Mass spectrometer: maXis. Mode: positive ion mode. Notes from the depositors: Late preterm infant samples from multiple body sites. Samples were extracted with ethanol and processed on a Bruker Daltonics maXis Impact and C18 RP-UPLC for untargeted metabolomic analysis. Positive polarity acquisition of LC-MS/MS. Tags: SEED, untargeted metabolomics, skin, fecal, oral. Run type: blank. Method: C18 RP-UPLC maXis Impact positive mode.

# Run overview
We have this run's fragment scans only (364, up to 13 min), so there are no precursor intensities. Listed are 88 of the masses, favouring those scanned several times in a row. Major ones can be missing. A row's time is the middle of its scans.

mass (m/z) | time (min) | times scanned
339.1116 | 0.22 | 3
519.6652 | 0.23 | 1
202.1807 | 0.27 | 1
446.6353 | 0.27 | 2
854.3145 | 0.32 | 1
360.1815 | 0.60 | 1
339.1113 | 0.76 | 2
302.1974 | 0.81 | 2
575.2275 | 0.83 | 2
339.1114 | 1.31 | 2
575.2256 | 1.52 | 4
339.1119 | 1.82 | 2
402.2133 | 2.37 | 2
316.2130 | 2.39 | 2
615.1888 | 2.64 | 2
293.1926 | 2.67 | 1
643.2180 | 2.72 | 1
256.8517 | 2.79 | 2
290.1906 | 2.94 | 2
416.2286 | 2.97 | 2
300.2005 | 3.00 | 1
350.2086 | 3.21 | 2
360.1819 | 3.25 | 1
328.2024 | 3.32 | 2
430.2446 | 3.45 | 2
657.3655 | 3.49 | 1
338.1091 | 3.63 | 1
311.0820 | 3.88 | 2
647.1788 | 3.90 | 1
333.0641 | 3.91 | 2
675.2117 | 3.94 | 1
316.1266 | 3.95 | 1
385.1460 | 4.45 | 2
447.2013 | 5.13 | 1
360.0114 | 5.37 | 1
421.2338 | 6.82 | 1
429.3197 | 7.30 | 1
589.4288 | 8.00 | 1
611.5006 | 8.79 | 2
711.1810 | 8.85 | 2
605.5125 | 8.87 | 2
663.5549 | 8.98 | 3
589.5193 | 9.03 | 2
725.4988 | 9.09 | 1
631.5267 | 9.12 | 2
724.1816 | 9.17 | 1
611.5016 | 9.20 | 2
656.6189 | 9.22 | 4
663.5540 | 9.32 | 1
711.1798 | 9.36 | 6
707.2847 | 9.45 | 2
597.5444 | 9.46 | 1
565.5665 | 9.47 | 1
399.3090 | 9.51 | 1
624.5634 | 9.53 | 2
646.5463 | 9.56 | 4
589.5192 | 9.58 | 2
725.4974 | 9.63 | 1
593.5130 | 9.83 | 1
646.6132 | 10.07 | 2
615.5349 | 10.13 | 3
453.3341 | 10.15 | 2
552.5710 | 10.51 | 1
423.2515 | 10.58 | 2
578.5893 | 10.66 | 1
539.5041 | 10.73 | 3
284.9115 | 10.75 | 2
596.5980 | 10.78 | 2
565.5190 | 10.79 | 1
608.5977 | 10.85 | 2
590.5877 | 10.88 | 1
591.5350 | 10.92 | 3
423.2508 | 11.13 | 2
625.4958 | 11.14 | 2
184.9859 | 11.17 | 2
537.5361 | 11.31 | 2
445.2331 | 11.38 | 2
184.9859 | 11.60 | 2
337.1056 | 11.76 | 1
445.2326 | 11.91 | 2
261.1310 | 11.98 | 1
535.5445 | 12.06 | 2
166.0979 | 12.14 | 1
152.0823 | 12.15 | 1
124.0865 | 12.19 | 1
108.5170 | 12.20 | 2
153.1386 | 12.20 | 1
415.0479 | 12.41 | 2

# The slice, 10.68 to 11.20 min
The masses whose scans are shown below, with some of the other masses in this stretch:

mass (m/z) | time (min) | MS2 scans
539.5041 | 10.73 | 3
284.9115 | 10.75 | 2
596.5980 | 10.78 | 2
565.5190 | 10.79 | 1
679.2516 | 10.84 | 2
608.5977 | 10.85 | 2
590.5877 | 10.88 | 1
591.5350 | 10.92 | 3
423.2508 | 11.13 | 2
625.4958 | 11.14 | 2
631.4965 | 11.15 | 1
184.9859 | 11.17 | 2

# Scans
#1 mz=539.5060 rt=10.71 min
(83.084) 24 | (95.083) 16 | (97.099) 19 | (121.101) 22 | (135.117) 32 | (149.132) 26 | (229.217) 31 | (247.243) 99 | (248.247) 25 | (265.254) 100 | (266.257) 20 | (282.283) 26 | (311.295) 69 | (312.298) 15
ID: Best ion formula, uncertain: C34H67O4+. Estimated probability 0.87.
Assigned peaks: m/z 83.084 C6H11+; m/z 121.101 C9H13+; m/z 135.117 C10H15+; m/z 149.132 C11H17+; m/z 229.217 C14H29O2+; m/z 247.243 C18H31+; m/z 265.254 C18H33O+; m/z 311.295 C20H39O2+

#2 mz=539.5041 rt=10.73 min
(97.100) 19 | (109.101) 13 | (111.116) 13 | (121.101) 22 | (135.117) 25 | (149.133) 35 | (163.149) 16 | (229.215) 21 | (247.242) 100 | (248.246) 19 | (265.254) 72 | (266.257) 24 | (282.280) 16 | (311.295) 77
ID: Best ion formula, uncertain: C34H67O4+. Estimated probability 0.87.
Assigned peaks: m/z 97.100 C7H13+; m/z 109.101 C8H13+; m/z 111.116 C8H15+; m/z 121.101 C9H13+; m/z 135.117 C10H15+; m/z 149.133 C11H17+; m/z 163.149 C12H19+; m/z 229.215 C14H29O2+; m/z 247.242 C18H31+; m/z 265.254 C18H33O+; m/z 311.295 C20H39O2+

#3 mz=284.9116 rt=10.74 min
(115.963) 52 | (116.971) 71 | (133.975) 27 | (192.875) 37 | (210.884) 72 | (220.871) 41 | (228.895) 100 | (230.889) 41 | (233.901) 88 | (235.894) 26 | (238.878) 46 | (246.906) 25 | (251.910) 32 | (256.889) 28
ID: Reads as inorganic or metal-containing ion. Estimated probability 0.80.

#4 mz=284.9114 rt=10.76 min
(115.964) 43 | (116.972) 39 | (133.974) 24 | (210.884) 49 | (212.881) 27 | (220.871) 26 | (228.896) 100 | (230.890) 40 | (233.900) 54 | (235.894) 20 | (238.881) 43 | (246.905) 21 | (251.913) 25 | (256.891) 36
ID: Reads as inorganic or metal-containing ion. Estimated probability 0.80.

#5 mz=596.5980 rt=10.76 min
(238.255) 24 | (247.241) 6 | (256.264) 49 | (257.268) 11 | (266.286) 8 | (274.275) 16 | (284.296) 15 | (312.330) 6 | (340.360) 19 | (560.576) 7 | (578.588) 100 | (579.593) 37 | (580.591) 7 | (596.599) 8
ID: A weak lead: Cer 38:0;O2, C38H77NO3, [M+H]+. Estimated probability 0.66.
Assigned peaks: m/z 238.255 C16H32N+; m/z 247.241 C18H31+; m/z 256.264 C16H34NO+; m/z 266.286 C18H36N+; m/z 274.275 C16H36NO2+; m/z 284.296 C18H38NO+; m/z 312.330 C20H42NO+; m/z 340.360 C22H46NO+; m/z 560.576 C38H74NO+ loss of 2 H2O; m/z 578.588 C38H76NO2+ loss of H2O; m/z 596.599 precursor

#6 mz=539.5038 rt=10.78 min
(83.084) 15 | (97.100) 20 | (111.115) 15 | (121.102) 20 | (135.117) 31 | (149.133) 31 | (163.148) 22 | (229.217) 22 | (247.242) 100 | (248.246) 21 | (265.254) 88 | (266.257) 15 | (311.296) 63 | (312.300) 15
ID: Best ion formula, uncertain: C34H67O4+. Estimated probability 0.87. Likely class: Fatty Acyls.
Assigned peaks: m/z 83.084 C6H11+; m/z 97.100 C7H13+; m/z 111.115 C8H15+; m/z 121.102 C9H13+; m/z 135.117 C10H15+; m/z 149.133 C11H17+; m/z 163.148 C12H19+; m/z 229.217 C14H29O2+; m/z 247.242 C18H31+; m/z 265.254 C18H33O+; m/z 311.296 C20H39O2+

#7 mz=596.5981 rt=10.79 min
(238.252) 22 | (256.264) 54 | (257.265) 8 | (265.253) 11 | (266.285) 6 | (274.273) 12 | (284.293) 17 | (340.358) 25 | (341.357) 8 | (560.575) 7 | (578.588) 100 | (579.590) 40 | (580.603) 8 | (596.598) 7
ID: A weak lead: Cer 38:0;O2, C38H77NO3, [M+H]+. Estimated probability 0.66.
Assigned peaks: m/z 238.252 C16H32N+; m/z 256.264 C16H34NO+; m/z 265.253 C18H33O+; m/z 266.285 C18H36N+; m/z 274.273 C16H36NO2+; m/z 284.293 C18H38NO+; m/z 340.358 C22H46NO+; m/z 560.575 C38H74NO+ loss of 2 H2O; m/z 578.588 C38H76NO2+ loss of H2O; m/z 596.598 precursor

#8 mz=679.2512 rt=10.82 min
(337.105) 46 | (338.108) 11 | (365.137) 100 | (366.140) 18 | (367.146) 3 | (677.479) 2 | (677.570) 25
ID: Tentative formulas, best first: C40H39O10+, score 0.12. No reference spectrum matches.

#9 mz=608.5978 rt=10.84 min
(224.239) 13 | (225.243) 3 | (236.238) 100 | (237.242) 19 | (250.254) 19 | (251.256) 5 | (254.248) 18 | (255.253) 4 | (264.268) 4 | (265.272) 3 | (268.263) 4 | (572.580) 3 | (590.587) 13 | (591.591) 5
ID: A weak lead: Cer 39:1;O2, C39H77NO3, [M+H]+. Estimated probability 0.66.
Assigned peaks: m/z 224.239 C15H30N+; m/z 236.238 C16H30N+; m/z 250.254 C17H32N+; m/z 254.248 C16H32NO+; m/z 264.268 C18H34N+; m/z 268.263 C17H34NO+; m/z 590.587 C39H76NO2+ loss of H2O

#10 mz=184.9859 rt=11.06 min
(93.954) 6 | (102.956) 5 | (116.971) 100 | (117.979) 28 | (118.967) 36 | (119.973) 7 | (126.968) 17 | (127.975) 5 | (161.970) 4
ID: Reads as inorganic or metal-containing ion. Estimated probability 0.80.

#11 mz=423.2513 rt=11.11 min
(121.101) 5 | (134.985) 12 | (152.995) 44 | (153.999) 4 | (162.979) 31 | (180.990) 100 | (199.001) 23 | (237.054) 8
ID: [M+H]+ of C20H39O7P; best candidate, uncertain: dibutyl 2-dibutoxyphosphorylbutanedioate, CCCCOC(=O)CC(C(=O)OCCCC)P(=O)(OCCCC)OCCCC. This scan alone may not settle the call. Estimated probability 0.58.
Possible structures for C20H39O7P [M+H]+ (probability): dibutyl 2-dibutoxyphosphorylbutanedioate, CCCCOC(=O)CC(C(=O)OCCCC)P(=O)(OCCCC)OCCCC 58%; none of these 42%
Assigned peaks: m/z 121.101 C9H13+; m/z 134.985 C3H4O4P+; m/z 152.995 C3H6O5P+; m/z 162.979 C4H4O5P+; m/z 180.990 C4H6O6P+; m/z 237.054 C8H14O6P+ loss of C12H26O

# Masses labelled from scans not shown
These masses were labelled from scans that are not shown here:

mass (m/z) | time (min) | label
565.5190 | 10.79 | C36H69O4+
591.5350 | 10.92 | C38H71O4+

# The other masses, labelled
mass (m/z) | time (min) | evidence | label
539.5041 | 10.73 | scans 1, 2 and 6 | tentatively C34H67O4+
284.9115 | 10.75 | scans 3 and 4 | probably an inorganic or metal-containing ion
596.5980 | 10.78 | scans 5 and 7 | tentatively Cer 38:0;O2, C38H77NO3 [M+H]+
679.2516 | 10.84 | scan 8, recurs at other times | unlabelled (perhaps background, or a peak's tail)
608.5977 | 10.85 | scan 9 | tentatively Cer 39:1;O2, C39H77NO3 [M+H]+
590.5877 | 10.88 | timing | probably [M+H-H2O]+ of the molecule that gives 608.5977 (tentatively Cer 39:1;O2)
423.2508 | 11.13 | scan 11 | tentatively dibutyl 2-dibutoxyphosphorylbutanedioate, C20H39O7P [M+H]+, usually a lab contaminant
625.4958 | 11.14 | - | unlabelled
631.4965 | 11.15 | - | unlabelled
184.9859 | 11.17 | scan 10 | probably an inorganic or metal-containing ion

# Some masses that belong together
- At 10.85 min, 2 masses probably come from one molecule, tentatively Cer 39:1;O2 (C39H77NO3): 608.5977 [M+H]+ and 590.5877 [M+H-H2O]+.